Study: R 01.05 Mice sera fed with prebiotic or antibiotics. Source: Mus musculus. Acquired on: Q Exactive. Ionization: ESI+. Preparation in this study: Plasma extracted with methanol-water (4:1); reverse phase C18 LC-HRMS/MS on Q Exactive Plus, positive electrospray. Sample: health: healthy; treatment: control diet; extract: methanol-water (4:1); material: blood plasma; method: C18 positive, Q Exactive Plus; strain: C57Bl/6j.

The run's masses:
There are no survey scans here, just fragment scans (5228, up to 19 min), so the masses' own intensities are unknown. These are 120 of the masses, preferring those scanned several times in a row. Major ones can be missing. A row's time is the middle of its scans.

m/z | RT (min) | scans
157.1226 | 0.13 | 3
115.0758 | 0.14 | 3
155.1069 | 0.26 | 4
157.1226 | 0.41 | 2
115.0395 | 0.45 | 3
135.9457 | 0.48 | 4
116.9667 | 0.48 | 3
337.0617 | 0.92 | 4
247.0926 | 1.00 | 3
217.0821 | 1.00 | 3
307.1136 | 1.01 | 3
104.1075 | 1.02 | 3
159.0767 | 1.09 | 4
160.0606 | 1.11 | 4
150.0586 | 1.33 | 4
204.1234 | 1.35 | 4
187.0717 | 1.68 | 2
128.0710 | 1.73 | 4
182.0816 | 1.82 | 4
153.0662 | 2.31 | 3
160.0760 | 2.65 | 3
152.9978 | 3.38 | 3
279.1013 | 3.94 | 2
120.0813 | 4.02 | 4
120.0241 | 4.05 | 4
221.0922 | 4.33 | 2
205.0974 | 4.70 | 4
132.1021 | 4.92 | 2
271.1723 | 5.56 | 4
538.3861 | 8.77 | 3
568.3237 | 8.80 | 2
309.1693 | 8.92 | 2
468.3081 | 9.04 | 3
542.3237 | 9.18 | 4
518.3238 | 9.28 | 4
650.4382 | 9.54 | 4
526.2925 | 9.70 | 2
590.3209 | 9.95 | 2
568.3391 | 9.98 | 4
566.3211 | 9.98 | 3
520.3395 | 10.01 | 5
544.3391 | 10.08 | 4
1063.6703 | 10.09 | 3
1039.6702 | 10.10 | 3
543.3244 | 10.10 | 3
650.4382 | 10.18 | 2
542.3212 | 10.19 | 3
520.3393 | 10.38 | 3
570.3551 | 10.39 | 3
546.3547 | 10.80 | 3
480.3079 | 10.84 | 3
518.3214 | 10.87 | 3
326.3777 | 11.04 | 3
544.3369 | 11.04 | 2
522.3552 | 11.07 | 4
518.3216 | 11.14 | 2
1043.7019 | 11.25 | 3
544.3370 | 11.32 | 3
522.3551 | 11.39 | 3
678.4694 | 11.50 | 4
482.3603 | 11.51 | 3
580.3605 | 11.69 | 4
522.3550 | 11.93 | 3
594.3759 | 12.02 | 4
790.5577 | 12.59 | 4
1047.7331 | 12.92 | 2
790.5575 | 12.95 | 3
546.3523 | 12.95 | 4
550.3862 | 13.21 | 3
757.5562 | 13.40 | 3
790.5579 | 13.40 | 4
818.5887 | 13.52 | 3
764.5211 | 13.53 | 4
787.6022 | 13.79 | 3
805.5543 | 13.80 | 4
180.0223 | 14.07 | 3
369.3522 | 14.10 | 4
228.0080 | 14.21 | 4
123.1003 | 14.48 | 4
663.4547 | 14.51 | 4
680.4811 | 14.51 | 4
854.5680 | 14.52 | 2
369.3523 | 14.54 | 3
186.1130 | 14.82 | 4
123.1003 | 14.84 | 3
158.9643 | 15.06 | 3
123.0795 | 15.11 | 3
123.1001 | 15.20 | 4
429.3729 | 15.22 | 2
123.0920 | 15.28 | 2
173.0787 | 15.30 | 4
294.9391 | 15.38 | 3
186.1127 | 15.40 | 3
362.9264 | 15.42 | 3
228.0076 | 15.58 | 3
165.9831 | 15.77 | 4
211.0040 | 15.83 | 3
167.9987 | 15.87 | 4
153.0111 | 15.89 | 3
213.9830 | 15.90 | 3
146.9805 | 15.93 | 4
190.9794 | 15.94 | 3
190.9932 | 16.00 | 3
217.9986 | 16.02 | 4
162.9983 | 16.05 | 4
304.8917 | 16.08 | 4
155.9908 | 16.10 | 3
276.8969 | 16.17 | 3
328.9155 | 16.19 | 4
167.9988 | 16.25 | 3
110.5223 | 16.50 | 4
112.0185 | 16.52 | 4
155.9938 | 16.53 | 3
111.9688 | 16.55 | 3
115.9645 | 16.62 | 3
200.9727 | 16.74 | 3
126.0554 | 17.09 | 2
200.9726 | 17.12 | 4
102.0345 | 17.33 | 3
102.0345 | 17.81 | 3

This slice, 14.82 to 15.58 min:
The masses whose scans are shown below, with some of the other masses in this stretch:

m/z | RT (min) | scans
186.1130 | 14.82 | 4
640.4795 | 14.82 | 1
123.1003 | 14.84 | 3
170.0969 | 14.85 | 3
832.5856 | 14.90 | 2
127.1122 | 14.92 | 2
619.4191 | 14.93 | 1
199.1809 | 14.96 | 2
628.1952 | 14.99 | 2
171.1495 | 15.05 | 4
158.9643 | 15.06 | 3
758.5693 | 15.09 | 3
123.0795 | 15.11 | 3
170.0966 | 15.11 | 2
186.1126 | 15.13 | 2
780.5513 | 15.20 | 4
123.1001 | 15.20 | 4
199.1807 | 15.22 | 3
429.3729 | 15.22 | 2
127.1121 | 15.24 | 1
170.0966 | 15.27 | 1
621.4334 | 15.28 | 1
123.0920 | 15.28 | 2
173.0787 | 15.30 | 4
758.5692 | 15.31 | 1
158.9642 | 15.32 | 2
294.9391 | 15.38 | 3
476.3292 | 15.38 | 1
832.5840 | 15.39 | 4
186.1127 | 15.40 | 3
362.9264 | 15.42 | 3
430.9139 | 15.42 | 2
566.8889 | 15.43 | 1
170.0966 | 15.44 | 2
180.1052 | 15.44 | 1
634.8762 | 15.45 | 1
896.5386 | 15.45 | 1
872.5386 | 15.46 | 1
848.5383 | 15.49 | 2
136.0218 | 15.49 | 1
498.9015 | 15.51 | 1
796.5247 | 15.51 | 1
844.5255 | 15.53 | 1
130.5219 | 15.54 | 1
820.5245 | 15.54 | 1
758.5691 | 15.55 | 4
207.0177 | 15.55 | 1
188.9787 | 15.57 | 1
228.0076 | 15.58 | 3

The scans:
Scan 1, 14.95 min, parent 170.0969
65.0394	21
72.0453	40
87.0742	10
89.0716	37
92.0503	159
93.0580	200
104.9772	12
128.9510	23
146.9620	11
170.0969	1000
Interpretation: Composition C12H12N+; not identified further. (p = 1.00). Likely class: Benzene and substituted derivatives.
Assigned peaks:
170.0969: precursor
93.0580: C6H7N+•
92.0503: C6H6N+
65.0394: C5H5+

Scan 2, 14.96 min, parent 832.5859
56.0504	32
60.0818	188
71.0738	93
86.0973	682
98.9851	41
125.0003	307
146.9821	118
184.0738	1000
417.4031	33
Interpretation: Lipid PC 40:7 (C48H82NO8P, [M+H]+); chains and positions are not fixed. (p = 0.93).
Assigned peaks:
184.0738: C5H15NO4P+
125.0003: C2H6O4P+
98.9851: H4O4P+
86.0973: C5H12N+
60.0818: C3H10N+

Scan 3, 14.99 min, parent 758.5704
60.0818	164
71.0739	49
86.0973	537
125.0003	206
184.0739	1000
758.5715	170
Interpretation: phosphatidylcholine; PC 34:2; C42H80NO8P; [M+H]+. Only the total of carbons and double bonds is known.
Assigned peaks:
758.5715: precursor
184.0739: C5H15NO4P+
125.0003: C2H6O4P+
86.0973: C5H12N+
60.0818: C3H10N+

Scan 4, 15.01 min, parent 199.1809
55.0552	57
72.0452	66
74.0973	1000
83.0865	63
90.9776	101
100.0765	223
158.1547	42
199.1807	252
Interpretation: C11H23N2O+; most likely C11H22N2O as [M+H]+. No structure assigned. (p = 0.95). Likely class: Organic carbonic acids and derivatives.
Assigned peaks:
199.1807: precursor
158.1547: C9H20NO+
100.0765: C5H10NO+
83.0865: C6H11+
74.0973: C4H12N+
72.0452: C3H6NO+
55.0552: C4H7+
Candidates for C11H22N2O [M+H]+, with the chance of each:
3-cyclohexyl-1,1-diethylurea, CCN(CC)C(=O)NC1CCCCC1 0.20
none of these 0.80

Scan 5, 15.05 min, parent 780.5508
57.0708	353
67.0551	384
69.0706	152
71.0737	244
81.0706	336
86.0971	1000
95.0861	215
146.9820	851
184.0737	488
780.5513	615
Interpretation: Lipid PC 34:2 (C42H80NO8P, [M+Na]+); chains and positions are not fixed. This ion alone may not settle the call. (p = 0.92).
Assigned peaks:
780.5513: precursor
146.9820: C2H5NaO4P+
95.0861: C7H11+
86.0971: C5H12N+
81.0706: C6H9+
69.0706: C5H9+
67.0551: C5H7+
57.0708: C4H9+

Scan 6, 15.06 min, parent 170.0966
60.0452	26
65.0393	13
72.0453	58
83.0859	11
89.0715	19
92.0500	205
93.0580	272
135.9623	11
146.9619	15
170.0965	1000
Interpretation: Composition C12H12N+; not identified further. (p = 1.00). Likely class: Benzene and substituted derivatives.
Assigned peaks:
170.0965: precursor
93.0580: C6H7N+•
92.0500: C6H6N+
65.0393: C5H5+

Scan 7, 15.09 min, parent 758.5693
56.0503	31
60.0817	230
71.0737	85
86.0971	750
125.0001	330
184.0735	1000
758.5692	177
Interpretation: PC 34:2, C42H80NO8P, [M+H]+; phosphatidylcholine by its class-specific fragments.
Assigned peaks:
758.5692: precursor
184.0735: C5H15NO4P+
125.0001: C2H6O4P+
86.0971: C5H12N+
60.0817: C3H10N+

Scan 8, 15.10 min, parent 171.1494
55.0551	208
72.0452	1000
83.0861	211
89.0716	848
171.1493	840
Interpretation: C9H19N2O+; most likely C9H18N2O as [M+H]+. No structure assigned. (p = 0.90).
Assigned peaks:
171.1493: precursor
89.0716: C3H9N2O+
83.0861: C6H11+
72.0452: C3H6NO+
55.0551: C4H7+
Candidates for C9H18N2O [M+H]+, with the chance of each:
3-Cyclohexyl-1,1-dimethylurea, CN(C)C(=O)NC1CCCCC1 0.28
none of these 0.72

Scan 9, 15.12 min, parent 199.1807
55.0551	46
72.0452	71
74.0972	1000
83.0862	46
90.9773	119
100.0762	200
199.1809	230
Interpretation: C11H23N2O+; most likely C11H22N2O as [M+H]+. No structure assigned. (p = 0.95). Likely class: Organic carbonic acids and derivatives.
Assigned peaks:
199.1809: precursor
100.0762: C5H10NO+
83.0862: C6H11+
74.0972: C4H12N+
72.0452: C3H6NO+
55.0551: C4H7+
Candidates for C11H22N2O [M+H]+, with the chance of each:
3-cyclohexyl-1,1-diethylurea, CCN(CC)C(=O)NC1CCCCC1 0.20
none of these 0.80

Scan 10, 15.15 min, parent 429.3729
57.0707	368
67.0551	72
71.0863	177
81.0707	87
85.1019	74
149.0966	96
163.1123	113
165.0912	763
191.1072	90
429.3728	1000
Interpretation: Composition C29H49O2+; not identified further. (p = 0.98). Likely class: Prenol lipids.
Assigned peaks:
429.3728: precursor
191.1072: C12H15O2+
165.0912: C10H13O2+
163.1123: C11H15O+
149.0966: C10H13O+
85.1019: C6H13+
81.0707: C6H9+
71.0863: C5H11+
67.0551: C5H7+
57.0707: C4H9+
Candidates for C29H48O2 [M+H]+, with the chance of each:
Cc1c(C)c2c(c(C)c1O)CCC(C)(C=CCC(C)CCCC(C)CCCC(C)C)O2 0.26
none of these 0.74

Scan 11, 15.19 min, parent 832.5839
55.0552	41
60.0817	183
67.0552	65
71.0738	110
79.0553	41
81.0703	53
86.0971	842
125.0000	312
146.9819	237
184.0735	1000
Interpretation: Lipid PC 40:7 (C48H82NO8P, [M+H]+); chains and positions are not fixed. (p = 0.92).
Assigned peaks:
184.0735: C5H15NO4P+
125.0000: C2H6O4P+
86.0971: C5H12N+
81.0703: C6H9+
79.0553: C6H7+
67.0552: C5H7+
60.0817: C3H10N+
55.0552: C4H7+

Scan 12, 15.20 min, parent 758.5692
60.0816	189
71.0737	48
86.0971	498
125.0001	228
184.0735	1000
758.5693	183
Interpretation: phosphatidylcholine; PC 34:2; C42H80NO8P; [M+H]+.
Assigned peaks:
758.5693: precursor
184.0735: C5H15NO4P+
125.0001: C2H6O4P+
86.0971: C5H12N+
60.0816: C3H10N+

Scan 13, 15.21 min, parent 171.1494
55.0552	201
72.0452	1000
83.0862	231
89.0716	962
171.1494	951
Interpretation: C9H19N2O+; most likely C9H18N2O as [M+H]+. No structure assigned. (p = 0.90).
Assigned peaks:
171.1494: precursor
89.0716: C3H9N2O+
83.0862: C6H11+
72.0452: C3H6NO+
55.0552: C4H7+
Candidates for C9H18N2O [M+H]+, with the chance of each:
3-Cyclohexyl-1,1-dimethylurea, CN(C)C(=O)NC1CCCCC1 0.28
none of these 0.72

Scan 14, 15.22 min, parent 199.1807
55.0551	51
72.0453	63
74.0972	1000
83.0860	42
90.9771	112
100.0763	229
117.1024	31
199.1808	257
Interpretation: C11H23N2O+; most likely C11H22N2O as [M+H]+. No structure assigned. (p = 0.95). Likely class: Organic carbonic acids and derivatives.
Assigned peaks:
199.1808: precursor
100.0763: C5H10NO+
83.0860: C6H11+
74.0972: C4H12N+
72.0453: C3H6NO+
55.0551: C4H7+
Candidates for C11H22N2O [M+H]+, with the chance of each:
3-cyclohexyl-1,1-diethylurea, CCN(CC)C(=O)NC1CCCCC1 0.20
none of these 0.80

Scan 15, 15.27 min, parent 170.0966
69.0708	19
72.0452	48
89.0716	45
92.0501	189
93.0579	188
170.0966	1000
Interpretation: Composition C12H12N+; not identified further. (p = 1.00). Likely class: Benzene and substituted derivatives.
Assigned peaks:
170.0966: precursor
93.0579: C6H7N+•
92.0501: C6H6N+

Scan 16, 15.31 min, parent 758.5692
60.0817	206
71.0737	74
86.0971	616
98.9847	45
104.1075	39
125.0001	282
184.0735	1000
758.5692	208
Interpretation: Level 3: PC 34:2 | C42H80NO8P | [M+H]+.
Assigned peaks:
758.5692: precursor
184.0735: C5H15NO4P+
125.0001: C2H6O4P+
98.9847: H4O4P+
86.0971: C5H12N+
60.0817: C3H10N+

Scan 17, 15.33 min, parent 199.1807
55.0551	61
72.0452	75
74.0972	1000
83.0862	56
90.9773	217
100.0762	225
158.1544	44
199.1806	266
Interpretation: C11H23N2O+; most likely C11H22N2O as [M+H]+. No structure assigned. (p = 0.94). Likely class: Organic carbonic acids and derivatives.
Assigned peaks:
199.1806: precursor
158.1544: C9H20NO+
100.0762: C5H10NO+
83.0862: C6H11+
74.0972: C4H12N+
72.0452: C3H6NO+
55.0551: C4H7+
Candidates for C11H22N2O [M+H]+, with the chance of each:
3-cyclohexyl-1,1-diethylurea, CCN(CC)C(=O)NC1CCCCC1 0.20
none of these 0.80

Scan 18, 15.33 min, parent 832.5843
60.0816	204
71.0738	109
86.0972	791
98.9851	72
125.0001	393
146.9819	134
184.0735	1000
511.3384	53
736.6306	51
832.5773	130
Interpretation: Lipid PC 40:7 (C48H82NO8P, [M+H]+); chains and positions are not fixed. (p = 0.92).
Assigned peaks:
184.0735: C5H15NO4P+
125.0001: C2H6O4P+
98.9851: H4O4P+
86.0972: C5H12N+
60.0816: C3H10N+

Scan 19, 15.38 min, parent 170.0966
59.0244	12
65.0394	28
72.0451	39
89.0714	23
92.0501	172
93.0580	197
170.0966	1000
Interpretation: Composition C12H12N+; not identified further. (p = 1.00). Likely class: Benzene and substituted derivatives.
Assigned peaks:
170.0966: precursor
93.0580: C6H7N+•
92.0501: C6H6N+
65.0394: C5H5+

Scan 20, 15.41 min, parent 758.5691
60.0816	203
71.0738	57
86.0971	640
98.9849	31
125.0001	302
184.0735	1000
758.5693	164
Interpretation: Level 3: PC 34:2 | C42H80NO8P | [M+H]+. Sum composition; the individual chains are not resolved.
Assigned peaks:
758.5693: precursor
184.0735: C5H15NO4P+
125.0001: C2H6O4P+
86.0971: C5H12N+
60.0816: C3H10N+

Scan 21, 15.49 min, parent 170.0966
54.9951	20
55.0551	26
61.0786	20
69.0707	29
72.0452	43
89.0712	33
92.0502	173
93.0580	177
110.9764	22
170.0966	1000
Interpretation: Composition C12H12N+; not identified further. (p = 1.00). Likely class: Benzene and substituted derivatives.
Assigned peaks:
170.0966: precursor
93.0580: C6H7N+•
92.0502: C6H6N+
55.0551: C4H7+

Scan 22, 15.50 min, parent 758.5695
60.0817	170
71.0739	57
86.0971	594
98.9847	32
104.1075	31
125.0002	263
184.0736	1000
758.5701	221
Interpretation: PC 34:2, C42H80NO8P, [M+H]+; phosphatidylcholine by its class-specific fragments. Sum composition; the individual chains are not resolved.
Assigned peaks:
758.5701: precursor
184.0736: C5H15NO4P+
125.0002: C2H6O4P+
86.0971: C5H12N+
60.0817: C3H10N+

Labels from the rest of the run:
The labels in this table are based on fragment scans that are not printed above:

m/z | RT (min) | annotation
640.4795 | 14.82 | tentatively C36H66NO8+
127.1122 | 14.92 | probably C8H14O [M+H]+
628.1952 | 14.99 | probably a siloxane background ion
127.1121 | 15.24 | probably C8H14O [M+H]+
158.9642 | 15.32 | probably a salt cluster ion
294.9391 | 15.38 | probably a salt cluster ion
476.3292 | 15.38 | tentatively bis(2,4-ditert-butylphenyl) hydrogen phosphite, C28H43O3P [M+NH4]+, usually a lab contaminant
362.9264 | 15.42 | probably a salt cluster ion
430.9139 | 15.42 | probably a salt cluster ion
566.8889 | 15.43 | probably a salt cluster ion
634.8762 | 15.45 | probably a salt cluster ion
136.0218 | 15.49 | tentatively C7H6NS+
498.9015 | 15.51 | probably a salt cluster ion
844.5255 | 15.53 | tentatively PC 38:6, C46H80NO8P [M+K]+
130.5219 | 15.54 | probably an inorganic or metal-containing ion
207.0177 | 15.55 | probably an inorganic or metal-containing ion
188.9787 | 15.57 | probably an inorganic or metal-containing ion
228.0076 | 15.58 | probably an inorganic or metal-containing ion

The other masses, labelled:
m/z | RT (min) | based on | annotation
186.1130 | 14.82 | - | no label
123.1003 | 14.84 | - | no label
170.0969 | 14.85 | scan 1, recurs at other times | C12H12N+ (perhaps background, or a peak's tail)
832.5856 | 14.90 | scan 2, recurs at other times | PC 40:7, C48H82NO8P [M+H]+ (perhaps background, or a peak's tail)
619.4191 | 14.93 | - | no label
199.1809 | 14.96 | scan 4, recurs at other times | probably C11H22N2O [M+H]+ (perhaps background, or a peak's tail)
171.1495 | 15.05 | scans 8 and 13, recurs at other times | probably C9H18N2O [M+H]+ (perhaps background, or a peak's tail)
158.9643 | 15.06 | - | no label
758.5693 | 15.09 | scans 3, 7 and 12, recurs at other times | PC 34:2, C42H80NO8P [M+H]+ (perhaps background, or a peak's tail)
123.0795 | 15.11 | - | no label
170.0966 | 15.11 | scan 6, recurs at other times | C12H12N+ (perhaps background, or a peak's tail)
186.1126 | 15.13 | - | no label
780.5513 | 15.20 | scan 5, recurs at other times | likely PC 34:2, C42H80NO8P [M+Na]+ (perhaps background, or a peak's tail)
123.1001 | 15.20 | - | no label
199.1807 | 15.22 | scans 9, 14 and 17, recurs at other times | probably C11H22N2O [M+H]+ (perhaps background, or a peak's tail)
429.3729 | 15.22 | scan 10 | C29H49O2+
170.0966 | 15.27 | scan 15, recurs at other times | C12H12N+ (perhaps background, or a peak's tail)
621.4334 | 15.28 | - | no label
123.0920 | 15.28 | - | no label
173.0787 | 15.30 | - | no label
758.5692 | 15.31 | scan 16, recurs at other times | PC 34:2, C42H80NO8P [M+H]+ (perhaps background, or a peak's tail)
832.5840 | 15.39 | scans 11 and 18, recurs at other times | PC 40:7, C48H82NO8P [M+H]+ (perhaps background, or a peak's tail)
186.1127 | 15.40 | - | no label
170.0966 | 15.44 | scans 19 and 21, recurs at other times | C12H12N+ (perhaps background, or a peak's tail)
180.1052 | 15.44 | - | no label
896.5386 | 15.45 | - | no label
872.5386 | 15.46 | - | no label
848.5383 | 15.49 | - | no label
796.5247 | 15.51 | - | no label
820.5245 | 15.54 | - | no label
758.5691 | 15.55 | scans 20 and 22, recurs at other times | PC 34:2, C42H80NO8P [M+H]+ (perhaps background, or a peak's tail)